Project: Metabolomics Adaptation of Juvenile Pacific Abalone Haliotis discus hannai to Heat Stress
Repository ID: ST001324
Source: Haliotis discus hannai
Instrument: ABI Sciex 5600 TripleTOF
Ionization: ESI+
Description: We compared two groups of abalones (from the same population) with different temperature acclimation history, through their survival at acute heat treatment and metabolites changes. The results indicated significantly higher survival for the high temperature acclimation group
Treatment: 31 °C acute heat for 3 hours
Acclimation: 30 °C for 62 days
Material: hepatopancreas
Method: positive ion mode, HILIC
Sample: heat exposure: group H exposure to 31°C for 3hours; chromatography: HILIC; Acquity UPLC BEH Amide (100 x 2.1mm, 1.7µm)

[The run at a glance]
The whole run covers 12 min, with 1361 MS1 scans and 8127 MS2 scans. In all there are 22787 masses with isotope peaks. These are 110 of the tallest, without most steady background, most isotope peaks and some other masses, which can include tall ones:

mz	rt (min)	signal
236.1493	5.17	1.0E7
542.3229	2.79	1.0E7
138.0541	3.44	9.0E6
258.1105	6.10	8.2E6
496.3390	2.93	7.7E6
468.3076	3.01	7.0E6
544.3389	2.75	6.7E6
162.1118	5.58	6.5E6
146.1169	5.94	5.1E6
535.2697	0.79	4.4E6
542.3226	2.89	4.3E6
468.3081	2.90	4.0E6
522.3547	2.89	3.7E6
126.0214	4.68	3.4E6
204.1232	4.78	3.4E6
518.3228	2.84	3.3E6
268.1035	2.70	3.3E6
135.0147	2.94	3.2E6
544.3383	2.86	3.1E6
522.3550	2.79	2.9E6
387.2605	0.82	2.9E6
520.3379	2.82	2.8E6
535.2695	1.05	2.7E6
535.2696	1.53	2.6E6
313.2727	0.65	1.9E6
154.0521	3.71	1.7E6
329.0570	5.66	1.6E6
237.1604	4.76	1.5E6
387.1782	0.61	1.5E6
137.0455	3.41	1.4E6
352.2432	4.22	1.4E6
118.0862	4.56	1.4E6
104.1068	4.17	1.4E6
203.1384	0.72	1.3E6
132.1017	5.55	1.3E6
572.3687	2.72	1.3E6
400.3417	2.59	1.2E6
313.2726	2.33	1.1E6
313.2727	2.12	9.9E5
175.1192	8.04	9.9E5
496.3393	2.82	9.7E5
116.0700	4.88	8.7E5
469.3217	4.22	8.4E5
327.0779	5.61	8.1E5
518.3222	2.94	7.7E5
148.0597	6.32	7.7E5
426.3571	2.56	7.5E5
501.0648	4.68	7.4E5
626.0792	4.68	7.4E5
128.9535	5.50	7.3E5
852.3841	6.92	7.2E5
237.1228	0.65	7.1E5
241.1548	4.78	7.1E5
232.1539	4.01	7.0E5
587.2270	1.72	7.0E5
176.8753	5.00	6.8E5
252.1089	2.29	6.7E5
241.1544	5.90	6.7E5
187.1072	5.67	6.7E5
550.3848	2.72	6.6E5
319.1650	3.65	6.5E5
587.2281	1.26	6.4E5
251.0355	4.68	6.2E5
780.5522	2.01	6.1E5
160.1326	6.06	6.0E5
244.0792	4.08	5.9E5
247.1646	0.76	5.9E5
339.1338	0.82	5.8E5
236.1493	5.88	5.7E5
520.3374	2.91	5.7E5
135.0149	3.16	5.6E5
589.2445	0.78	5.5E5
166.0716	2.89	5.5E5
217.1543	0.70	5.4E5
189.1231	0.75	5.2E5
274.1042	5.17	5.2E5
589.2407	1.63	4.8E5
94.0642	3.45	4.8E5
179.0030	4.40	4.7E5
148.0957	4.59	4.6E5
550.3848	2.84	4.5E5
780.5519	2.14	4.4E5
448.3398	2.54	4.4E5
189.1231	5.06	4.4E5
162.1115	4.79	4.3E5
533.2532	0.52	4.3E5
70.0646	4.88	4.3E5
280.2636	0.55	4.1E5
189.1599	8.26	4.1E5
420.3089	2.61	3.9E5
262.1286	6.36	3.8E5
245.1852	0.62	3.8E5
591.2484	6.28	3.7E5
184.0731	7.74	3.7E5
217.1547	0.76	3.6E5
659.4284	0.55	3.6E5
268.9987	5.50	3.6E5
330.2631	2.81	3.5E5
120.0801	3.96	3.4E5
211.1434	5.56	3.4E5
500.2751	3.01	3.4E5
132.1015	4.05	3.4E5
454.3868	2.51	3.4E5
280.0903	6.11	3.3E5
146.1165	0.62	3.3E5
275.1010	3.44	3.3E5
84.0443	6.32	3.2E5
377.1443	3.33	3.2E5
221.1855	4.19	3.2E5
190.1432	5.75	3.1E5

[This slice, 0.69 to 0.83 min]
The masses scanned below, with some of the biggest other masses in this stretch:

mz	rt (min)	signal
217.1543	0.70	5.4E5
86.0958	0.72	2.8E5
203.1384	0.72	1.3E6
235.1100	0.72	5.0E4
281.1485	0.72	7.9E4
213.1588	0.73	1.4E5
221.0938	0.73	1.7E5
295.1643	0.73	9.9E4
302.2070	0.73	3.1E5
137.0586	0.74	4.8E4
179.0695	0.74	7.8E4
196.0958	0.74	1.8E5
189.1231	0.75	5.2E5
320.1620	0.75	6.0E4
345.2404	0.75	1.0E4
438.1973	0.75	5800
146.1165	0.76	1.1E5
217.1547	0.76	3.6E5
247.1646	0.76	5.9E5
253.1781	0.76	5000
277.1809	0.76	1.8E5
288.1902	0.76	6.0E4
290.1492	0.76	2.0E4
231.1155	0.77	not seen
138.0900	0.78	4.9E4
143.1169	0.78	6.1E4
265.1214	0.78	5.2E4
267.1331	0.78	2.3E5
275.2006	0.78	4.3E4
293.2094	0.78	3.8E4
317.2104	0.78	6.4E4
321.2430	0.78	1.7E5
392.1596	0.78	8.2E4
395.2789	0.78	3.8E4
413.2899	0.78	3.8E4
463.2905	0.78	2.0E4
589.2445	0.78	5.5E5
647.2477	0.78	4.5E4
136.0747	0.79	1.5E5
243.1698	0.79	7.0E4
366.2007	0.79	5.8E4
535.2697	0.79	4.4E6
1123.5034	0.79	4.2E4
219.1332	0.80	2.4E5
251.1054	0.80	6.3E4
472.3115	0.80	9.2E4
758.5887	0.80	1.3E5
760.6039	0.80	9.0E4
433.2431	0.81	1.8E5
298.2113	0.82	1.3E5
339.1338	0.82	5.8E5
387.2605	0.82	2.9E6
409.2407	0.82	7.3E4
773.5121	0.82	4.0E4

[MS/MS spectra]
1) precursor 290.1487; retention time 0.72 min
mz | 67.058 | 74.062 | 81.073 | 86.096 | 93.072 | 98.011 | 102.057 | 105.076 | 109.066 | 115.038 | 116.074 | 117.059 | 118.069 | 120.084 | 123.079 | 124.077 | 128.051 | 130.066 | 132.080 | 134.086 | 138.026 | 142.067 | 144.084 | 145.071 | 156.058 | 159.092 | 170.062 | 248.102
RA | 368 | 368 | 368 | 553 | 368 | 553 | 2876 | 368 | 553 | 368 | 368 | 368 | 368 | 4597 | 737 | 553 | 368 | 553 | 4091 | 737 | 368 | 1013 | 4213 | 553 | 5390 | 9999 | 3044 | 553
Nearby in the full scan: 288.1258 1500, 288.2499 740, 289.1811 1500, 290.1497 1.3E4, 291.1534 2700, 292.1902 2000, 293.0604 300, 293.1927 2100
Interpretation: C15H20N3O3+; most likely C15H19N3O3 as [M+H]+. No structure assigned. Confidence 0.96. Likely class: Carboxylic acids and derivatives.
Peaks:
m/z 170.062 C11H8NO+
m/z 159.092 C10H11N2+
m/z 142.067 C10H8N+
m/z 132.080 C9H10N+
m/z 130.066 C9H8N+
m/z 124.077 C7H10NO+
m/z 123.079 C3H11N2O3+
m/z 109.066 C7H9O+
m/z 102.057 C4H8NO2+
m/z 86.096 C5H12N+

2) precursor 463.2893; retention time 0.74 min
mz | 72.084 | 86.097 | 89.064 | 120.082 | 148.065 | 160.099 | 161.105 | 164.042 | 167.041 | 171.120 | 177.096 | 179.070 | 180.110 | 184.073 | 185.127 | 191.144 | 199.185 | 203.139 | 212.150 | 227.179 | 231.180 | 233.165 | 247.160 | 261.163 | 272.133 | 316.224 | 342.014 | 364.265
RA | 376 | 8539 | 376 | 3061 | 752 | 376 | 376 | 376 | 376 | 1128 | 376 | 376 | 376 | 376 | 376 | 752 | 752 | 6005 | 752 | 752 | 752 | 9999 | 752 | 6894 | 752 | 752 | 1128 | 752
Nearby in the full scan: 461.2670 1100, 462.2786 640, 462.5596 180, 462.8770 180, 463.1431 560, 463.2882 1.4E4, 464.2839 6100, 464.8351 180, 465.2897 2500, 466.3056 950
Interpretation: C24H39N4O5+; most likely C24H38N4O5 as [M+H]+. No structure assigned. Confidence 0.93. Likely class: Polypeptides.
Peaks:
m/z 364.265 C20H34N3O3+ (loss of C4H5NO2)
m/z 316.224 C15H30N3O4+
m/z 261.163 C15H21N2O2+
m/z 233.165 C14H21N2O+
m/z 227.179 C12H23N2O2+
m/z 203.139 C9H19N2O3+
m/z 191.144 C13H19O+
m/z 171.120 C13H15+
m/z 120.082 C8H10N+
m/z 86.097 C5H12N+

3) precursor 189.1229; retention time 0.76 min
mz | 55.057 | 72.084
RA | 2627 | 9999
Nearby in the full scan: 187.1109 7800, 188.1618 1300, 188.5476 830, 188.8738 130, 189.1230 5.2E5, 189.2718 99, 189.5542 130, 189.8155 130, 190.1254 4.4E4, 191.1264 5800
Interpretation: Best ion formula, uncertain: C8H17N2O3+. The call may need more than this one scan. Much of the strong signal is not assigned to this ion.

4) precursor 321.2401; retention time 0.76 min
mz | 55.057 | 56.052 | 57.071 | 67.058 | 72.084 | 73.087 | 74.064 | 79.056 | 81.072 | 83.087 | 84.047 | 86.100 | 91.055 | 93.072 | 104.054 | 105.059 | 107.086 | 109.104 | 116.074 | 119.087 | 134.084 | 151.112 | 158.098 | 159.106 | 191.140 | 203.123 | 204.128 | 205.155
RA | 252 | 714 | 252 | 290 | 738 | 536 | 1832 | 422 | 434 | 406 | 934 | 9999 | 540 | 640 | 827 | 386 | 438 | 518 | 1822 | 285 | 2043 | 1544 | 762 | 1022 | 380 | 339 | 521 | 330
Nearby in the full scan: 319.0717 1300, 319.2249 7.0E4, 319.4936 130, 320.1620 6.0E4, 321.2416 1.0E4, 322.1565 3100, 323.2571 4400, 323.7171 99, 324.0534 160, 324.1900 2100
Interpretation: Best ion formula, uncertain: C20H33O3+. This scan alone may not settle the call. Much of the strong signal is not assigned to this ion.

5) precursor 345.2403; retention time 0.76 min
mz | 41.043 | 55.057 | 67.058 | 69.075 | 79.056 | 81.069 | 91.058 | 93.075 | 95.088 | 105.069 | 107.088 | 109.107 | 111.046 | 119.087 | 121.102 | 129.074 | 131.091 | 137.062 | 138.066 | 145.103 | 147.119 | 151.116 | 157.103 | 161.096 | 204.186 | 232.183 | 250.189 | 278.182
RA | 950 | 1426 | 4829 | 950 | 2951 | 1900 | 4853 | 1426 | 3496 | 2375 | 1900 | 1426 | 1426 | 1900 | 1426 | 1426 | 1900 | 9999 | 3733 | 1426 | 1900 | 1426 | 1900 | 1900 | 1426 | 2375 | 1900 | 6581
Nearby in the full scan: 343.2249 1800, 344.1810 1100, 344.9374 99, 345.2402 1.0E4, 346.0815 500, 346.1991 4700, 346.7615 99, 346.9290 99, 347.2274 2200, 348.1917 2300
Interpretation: Best ion formula, uncertain: C22H33O3+. The call may need more than this one scan.

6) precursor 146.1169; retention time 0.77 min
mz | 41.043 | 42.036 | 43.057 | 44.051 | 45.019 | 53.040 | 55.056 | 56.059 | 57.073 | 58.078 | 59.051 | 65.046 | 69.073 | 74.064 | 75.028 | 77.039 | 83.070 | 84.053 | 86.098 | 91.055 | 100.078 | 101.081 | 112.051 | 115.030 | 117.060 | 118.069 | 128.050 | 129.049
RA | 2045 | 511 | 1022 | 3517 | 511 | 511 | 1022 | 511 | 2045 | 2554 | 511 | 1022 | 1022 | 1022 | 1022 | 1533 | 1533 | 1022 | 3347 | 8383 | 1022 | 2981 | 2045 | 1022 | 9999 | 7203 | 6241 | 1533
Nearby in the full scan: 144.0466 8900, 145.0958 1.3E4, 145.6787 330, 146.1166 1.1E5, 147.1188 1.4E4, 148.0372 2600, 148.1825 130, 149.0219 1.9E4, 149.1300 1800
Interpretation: Composition C7H16NO2+; not identified further. Much of the strong signal is not assigned to this ion.

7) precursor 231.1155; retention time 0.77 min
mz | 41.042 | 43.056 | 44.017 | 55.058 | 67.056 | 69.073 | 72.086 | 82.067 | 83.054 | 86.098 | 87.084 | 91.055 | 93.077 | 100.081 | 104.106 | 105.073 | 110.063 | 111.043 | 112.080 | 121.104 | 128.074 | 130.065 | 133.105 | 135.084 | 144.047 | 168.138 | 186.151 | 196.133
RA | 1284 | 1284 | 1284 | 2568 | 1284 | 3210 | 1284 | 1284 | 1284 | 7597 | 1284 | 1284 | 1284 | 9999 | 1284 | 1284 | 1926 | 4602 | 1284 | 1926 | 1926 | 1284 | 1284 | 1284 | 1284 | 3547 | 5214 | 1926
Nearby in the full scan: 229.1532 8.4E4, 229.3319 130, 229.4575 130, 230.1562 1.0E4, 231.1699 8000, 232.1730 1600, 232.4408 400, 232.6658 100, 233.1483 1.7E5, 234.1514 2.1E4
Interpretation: Best ion formula, uncertain: C10H19N2O2S+. The call may need more than this one scan. Much of the strong signal is not assigned to this ion.

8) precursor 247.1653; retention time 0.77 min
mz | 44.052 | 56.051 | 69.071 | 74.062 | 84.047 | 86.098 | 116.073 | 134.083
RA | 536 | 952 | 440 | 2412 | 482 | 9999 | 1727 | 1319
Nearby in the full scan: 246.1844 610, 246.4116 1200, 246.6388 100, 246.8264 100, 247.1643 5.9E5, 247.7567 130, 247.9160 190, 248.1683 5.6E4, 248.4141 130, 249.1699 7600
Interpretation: C11H23N2O4+; most likely C11H22N2O4 as [M+H]+. No structure assigned. Confidence 0.98. Likely class: Carboxylic acids and derivatives.
Structure candidates for C11H22N2O4 [M+H]+, most likely first:
CCC(C)C(N)C(=O)NC(C(=O)OC)C(C)O (in silico): 0.10
none of these: 0.90
Peaks:
m/z 134.083 C5H12NO3+
m/z 116.073 C5H10NO2+
m/z 86.098 C5H12N+
m/z 69.071 C5H9+
m/z 56.051 C3H6N+

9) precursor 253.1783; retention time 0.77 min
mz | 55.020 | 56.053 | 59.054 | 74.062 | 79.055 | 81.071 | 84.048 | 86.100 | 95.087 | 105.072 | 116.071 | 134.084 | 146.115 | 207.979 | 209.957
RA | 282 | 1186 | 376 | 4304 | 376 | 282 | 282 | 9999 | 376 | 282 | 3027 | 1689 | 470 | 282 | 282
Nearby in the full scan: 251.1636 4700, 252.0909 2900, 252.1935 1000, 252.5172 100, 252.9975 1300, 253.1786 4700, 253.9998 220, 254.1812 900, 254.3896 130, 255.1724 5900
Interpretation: Best ion formula, uncertain: C15H25O3+. The call may need more than this one scan. Much of the strong signal is not assigned to this ion.

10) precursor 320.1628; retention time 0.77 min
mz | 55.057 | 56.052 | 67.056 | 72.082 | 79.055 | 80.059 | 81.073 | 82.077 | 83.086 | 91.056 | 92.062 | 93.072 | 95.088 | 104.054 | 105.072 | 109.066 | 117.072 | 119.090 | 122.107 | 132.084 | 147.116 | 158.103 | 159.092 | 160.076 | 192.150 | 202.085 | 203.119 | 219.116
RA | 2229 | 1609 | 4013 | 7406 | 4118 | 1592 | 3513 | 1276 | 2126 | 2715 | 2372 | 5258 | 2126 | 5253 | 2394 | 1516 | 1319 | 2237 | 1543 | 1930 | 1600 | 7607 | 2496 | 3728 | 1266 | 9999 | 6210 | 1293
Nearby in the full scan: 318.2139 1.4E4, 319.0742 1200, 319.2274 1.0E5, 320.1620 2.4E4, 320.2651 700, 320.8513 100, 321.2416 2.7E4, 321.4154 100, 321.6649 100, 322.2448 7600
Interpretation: Best ion formula, uncertain: C13H26N3O4S+. The call may need more than this one scan. Confidence 0.72.
Structure candidates for C13H25N3O4S [M+H]+, most likely first:
Ile-Gly-Met, CCC(C)C(N)C(=O)NCC(=O)NC(CCSC)C(=O)O: 0.31
none of these: 0.69
Peaks:
m/z 203.119 C12H15N2O+
m/z 202.085 C7H12N3O4+
m/z 192.150 C11H18N3+
m/z 160.076 C10H10NO+
m/z 159.092 C10H11N2+
m/z 132.084 C6H14NS+
m/z 119.090 C6H15S+
m/z 109.066 C7H9O+
m/z 105.072 C8H9+
m/z 104.054 C4H10NS+
m/z 93.072 C7H9+
m/z 91.056 C7H7+
m/z 83.086 C6H11+
m/z 79.055 C6H7+
m/z 72.082 C4H10N+

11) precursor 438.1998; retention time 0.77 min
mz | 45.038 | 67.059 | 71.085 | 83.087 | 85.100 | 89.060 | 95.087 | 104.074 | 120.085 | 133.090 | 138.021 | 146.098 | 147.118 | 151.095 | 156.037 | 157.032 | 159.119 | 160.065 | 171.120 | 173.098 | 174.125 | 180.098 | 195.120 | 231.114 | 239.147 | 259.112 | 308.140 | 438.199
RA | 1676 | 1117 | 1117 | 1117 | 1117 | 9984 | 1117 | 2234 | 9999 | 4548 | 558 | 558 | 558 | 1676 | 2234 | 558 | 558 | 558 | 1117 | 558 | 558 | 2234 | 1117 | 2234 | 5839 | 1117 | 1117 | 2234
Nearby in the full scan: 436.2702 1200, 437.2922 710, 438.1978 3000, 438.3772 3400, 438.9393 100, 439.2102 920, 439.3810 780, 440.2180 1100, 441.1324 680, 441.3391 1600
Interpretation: Fragments with one fitting formula: 159.119 C12H15+, 146.098 C10H12N+, 95.087 C7H11+, 89.060 C4H9O2+, 83.087 C6H11+, 71.085 C5H11+. The spectrum may be mixed.

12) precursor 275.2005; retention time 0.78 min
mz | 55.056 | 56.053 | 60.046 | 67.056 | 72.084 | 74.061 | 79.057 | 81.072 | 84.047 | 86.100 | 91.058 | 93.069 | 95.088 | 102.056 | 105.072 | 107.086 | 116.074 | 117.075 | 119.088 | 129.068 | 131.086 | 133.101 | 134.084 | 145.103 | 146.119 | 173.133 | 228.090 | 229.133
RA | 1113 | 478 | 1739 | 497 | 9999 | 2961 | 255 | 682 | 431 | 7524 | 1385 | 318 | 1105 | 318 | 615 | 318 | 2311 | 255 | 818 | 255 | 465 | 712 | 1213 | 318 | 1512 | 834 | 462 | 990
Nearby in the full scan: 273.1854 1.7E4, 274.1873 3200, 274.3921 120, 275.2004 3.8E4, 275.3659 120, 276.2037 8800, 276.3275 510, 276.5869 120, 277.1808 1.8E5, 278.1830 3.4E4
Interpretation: Best ion formula, uncertain: C18H27O2+. Another ion of the same compound would help confirm this. Much of the strong signal is not assigned to this ion.

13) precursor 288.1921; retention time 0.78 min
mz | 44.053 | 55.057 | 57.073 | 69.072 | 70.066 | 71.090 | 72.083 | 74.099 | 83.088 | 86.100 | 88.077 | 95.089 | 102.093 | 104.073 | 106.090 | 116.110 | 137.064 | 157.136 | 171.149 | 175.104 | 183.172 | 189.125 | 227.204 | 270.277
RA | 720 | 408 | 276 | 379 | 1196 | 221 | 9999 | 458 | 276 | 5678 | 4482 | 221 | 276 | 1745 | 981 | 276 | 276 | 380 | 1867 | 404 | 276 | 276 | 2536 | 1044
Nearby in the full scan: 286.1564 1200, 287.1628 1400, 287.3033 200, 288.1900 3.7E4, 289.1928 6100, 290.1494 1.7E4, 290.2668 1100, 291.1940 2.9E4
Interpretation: C13H26N3O4+; most likely C11H22N2O4 as [M+CH3CN+H]+. No structure assigned. Confidence 0.87. Likely class: Carboxylic acids and derivatives. Another ion of the same compound would help confirm this.
Peaks:
m/z 104.073 C4H10NO2+
m/z 88.077 C4H10NO+
m/z 74.099 C4H12N+
m/z 72.083 C4H10N+
m/z 70.066 C4H8N+

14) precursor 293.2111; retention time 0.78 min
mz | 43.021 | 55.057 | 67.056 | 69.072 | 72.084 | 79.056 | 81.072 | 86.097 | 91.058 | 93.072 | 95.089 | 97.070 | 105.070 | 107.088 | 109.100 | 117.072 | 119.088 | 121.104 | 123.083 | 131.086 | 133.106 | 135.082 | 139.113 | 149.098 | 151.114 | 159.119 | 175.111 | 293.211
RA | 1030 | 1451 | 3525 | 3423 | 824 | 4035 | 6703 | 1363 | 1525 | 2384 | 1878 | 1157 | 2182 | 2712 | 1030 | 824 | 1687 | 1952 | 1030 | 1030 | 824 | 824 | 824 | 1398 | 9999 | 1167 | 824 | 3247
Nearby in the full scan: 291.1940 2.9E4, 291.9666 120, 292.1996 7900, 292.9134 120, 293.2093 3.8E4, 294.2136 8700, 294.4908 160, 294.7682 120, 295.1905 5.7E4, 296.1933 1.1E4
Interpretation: Precursor ion composition C18H29O3+; no structure assigned.
Peaks:
m/z 293.211 C18H29O3+ precursor
m/z 159.119 C12H15+
m/z 151.114 C10H15O+
m/z 149.098 C10H13O+
m/z 139.113 C9H15O+
m/z 135.082 C9H11O+
m/z 131.086 C10H11+
m/z 121.104 C9H13+
m/z 119.088 C9H11+
m/z 117.072 C9H9+
m/z 107.088 C8H11+
m/z 105.070 C8H9+
m/z 93.072 C7H9+
m/z 81.072 C6H9+
m/z 79.056 C6H7+
m/z 67.056 C5H7+

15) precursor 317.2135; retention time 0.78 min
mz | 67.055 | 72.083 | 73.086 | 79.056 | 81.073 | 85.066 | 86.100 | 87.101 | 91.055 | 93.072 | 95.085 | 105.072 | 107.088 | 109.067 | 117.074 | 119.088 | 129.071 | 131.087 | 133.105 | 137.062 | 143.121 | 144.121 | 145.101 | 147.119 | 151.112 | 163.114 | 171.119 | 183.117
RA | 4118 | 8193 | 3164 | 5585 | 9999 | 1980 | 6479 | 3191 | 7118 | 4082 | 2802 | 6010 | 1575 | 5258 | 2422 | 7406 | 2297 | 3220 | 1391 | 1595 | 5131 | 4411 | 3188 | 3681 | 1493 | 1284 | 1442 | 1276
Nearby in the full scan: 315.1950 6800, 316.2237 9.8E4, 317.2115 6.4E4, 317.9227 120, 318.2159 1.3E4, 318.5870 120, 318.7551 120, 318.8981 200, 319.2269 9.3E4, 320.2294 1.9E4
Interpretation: Fragments with one fitting formula: 131.087 C10H11+, 129.071 C10H9+, 109.067 C7H9O+, 107.088 C8H11+, 105.072 C8H9+, 93.072 C7H9+, 79.056 C6H7+, 72.083 C4H10N+, 67.055 C5H7+.

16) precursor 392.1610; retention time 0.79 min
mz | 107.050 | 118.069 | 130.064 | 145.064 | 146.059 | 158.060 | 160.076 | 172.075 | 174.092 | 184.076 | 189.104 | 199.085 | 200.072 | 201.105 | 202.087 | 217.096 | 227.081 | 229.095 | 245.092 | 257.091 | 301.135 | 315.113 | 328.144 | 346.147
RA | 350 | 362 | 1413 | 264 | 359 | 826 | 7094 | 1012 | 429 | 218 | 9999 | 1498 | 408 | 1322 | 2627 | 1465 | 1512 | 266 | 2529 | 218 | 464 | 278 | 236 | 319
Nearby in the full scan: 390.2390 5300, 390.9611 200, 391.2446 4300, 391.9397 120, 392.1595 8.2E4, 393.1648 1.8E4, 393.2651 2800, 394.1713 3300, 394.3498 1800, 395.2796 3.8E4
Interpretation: C22H22N3O4+; most likely C22H21N3O4 as [M+H]+. No structure assigned. Confidence 0.95.
Structure candidates for C22H21N3O4 [M+H]+, most likely first:
N#CCCOc1ccc(C2OC(c3c[nH]c4ccccc34)C(=O)NC2CO)cc1: 0.23
N#CCCOc1ccc(C(O)C2COC(c3c[nH]c4ccccc34)C(=O)N2)cc1: 0.13
none of these: 0.64
Peaks:
m/z 301.135 C20H17N2O+ (loss of C2H5NO3)
m/z 245.092 C13H13N2O3+
m/z 202.087 C12H12NO2+
m/z 201.105 C12H13N2O+
m/z 200.072 C12H10NO2+
m/z 189.104 C11H13N2O+
m/z 174.092 C11H12NO+
m/z 160.076 C10H10NO+
m/z 158.060 C10H8NO+

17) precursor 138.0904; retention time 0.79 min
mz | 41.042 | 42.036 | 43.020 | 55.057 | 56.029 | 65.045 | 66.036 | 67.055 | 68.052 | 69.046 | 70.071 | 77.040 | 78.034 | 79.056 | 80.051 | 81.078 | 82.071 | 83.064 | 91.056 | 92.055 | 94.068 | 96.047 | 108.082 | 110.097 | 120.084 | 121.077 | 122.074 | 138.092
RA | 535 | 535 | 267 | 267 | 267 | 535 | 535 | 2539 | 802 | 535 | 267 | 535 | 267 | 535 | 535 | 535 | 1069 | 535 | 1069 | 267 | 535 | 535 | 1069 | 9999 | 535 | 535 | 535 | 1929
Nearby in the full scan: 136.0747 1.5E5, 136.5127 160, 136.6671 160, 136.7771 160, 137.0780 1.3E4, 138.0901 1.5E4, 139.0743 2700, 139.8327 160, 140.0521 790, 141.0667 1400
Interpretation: C8H12NO+; most likely C8H11NO as [M+H]+. No structure assigned. Confidence 0.78.
Peaks:
m/z 138.092 C8H12NO+ precursor
m/z 110.097 C7H12N+ (loss of CO)
m/z 108.082 C7H10N+ (loss of CH2O)
m/z 96.047 C5H6NO+ (loss of C3H6)
m/z 91.056 C7H7+ (loss of CH5NO)
m/z 80.051 C5H6N+ (loss of C3H6O)
m/z 79.056 C6H7+ (loss of C2H5NO)
m/z 77.040 C6H5+ (loss of C2H7NO)
m/z 67.055 C5H7+ (loss of C3H5NO)

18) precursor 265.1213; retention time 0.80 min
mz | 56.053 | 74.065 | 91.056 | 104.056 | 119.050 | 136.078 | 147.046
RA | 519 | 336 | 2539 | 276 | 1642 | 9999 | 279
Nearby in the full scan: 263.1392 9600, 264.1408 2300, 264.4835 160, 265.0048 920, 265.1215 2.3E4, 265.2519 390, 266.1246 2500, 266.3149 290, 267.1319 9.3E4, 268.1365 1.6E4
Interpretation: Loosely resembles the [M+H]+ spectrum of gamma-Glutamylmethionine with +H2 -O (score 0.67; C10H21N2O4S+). Tentative formulas, best first: C10H21N2O4S+ 0.37.

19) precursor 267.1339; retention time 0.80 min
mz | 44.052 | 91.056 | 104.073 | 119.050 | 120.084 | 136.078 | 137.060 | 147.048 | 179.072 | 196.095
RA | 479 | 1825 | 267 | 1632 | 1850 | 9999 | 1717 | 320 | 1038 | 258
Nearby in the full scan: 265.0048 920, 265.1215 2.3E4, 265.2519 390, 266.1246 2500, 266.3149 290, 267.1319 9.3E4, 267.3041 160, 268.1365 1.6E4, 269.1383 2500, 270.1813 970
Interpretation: Tentatively COC(=O)C(Cc1ccc(O)cc1)NC(=O)C(C)N or a related isomer (C13H18N2O4, [M+H]+). Confidence 0.59. Likely class: Carboxylic acids and derivatives.
Peaks:
m/z 179.072 C10H11O3+ (loss of C3H8N2O)
m/z 137.060 C8H9O2+
m/z 136.078 C8H10NO+
m/z 119.050 C8H7O+
m/z 91.056 C7H7+

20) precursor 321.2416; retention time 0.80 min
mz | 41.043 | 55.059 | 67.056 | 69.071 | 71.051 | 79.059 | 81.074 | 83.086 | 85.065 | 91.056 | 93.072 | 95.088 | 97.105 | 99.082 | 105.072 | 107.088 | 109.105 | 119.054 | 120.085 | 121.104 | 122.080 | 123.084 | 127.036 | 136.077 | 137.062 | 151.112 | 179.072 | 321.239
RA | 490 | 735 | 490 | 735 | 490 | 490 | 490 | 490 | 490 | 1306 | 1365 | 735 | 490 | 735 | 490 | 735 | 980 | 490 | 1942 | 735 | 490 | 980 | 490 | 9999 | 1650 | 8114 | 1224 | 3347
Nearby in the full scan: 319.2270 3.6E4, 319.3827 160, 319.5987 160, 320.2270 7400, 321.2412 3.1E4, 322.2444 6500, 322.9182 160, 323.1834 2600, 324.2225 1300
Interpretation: Best ion formula, uncertain: C20H33O3+. Confidence 0.86.
Peaks:
m/z 179.072 C10H11O3+
m/z 151.112 C10H15O+
m/z 137.062 C8H9O2+
m/z 107.088 C8H11+
m/z 105.072 C8H9+
m/z 99.082 C6H11O+
m/z 95.088 C7H11+
m/z 93.072 C7H9+
m/z 91.056 C7H7+
m/z 85.065 C5H9O+
m/z 83.086 C6H11+
m/z 71.051 C4H7O+
m/z 69.071 C5H9+
m/z 67.056 C5H7+

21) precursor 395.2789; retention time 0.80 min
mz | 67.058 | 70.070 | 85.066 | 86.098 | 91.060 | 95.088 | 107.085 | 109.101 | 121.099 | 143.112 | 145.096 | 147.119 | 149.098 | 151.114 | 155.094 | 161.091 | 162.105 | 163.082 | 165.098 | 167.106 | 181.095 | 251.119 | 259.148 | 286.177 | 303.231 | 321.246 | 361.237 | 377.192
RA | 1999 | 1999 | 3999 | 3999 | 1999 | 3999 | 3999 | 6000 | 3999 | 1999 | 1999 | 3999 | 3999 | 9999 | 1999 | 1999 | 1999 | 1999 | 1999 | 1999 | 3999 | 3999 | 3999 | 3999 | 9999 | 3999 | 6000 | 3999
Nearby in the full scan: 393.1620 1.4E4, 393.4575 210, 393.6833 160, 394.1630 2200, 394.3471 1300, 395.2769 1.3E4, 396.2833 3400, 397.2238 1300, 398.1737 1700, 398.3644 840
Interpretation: Fragments with one fitting formula: 95.088 C7H11+, 86.098 C5H12N+.

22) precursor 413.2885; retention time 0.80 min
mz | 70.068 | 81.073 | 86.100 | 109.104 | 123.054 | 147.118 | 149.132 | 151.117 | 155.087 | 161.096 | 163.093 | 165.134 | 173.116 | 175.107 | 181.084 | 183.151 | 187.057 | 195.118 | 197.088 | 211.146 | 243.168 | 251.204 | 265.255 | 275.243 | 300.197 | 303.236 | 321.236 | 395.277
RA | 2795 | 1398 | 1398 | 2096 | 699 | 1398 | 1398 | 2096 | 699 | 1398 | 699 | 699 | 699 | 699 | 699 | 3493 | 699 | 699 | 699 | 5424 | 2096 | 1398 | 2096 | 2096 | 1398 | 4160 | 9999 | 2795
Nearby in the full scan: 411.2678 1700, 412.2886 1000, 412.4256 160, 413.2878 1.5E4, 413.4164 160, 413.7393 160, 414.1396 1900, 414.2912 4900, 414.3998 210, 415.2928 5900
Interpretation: Tentative formulas, best first: C24H37N4O2+ 0.16; C23H42ClN2O2+ 0.15. Fragments with one fitting formula: 155.087 C12H11+.

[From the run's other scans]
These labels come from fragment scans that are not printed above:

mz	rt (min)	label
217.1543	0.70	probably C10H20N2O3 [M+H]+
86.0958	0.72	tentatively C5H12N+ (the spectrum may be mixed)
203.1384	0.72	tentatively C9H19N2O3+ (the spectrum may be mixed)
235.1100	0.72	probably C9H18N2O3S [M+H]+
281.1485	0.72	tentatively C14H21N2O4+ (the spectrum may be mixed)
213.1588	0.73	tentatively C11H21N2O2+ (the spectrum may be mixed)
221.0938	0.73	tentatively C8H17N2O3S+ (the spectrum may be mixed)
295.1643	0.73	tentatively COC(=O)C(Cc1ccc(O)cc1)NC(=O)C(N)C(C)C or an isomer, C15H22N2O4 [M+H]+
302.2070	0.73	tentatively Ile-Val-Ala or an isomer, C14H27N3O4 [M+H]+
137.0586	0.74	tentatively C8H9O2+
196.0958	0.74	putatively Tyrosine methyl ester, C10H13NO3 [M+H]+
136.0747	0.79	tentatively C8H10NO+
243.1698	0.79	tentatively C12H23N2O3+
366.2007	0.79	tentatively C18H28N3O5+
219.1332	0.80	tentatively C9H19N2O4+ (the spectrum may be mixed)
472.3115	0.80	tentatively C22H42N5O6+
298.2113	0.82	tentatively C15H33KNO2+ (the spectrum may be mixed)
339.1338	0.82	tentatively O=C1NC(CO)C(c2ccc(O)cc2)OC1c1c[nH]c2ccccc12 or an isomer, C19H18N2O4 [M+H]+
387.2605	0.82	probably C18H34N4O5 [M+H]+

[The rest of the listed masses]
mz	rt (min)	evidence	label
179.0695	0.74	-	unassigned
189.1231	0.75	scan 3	tentatively C8H17N2O3+ (the spectrum may be mixed)
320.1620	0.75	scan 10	tentatively C13H26N3O4S+
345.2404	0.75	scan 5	tentatively C22H33O3+
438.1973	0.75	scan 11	unassigned
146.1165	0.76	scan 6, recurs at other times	probably C7H16NO2+ (the spectrum may be mixed) (perhaps background, or a peak's tail)
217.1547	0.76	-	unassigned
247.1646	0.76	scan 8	probably C11H22N2O4 [M+H]+
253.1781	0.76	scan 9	tentatively C15H25O3+ (the spectrum may be mixed)
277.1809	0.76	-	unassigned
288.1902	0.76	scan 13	probably C11H22N2O4 [M+CH3CN+H]+
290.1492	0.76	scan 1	probably C15H19N3O3 [M+H]+
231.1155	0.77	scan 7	tentatively C10H19N2O2S+ (the spectrum may be mixed) (not in the survey scan, so doubtful)
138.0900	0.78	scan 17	probably C8H11NO [M+H]+
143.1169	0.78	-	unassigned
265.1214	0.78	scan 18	unassigned
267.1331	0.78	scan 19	tentatively COC(=O)C(Cc1ccc(O)cc1)NC(=O)C(C)N or an isomer, C13H18N2O4 [M+H]+
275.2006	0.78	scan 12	tentatively C18H27O2+ (the spectrum may be mixed)
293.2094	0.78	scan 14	C18H29O3+
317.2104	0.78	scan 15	unassigned
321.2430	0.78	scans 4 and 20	tentatively C20H33O3+ (the spectrum may be mixed)
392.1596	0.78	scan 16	probably C22H21N3O4 [M+H]+
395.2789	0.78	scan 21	unassigned
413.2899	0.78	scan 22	unassigned
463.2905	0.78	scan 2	probably C24H38N4O5 [M+H]+
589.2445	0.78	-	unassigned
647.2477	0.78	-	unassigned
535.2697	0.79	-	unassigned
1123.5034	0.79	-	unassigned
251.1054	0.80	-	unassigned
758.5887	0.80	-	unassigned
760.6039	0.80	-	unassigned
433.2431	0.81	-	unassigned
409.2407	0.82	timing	probably [M+Na]+ of the molecule that gives 387.2605 (C18H34N4O5)
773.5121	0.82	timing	probably [2M+H]+ of the molecule that gives 387.2605 (C18H34N4O5)

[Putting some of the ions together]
- At 0.82 min, 3 masses probably come from one molecule, C18H34N4O5: 387.2605 [M+H]+, 409.2407 [M+Na]+ and 773.5121 [2M+H]+.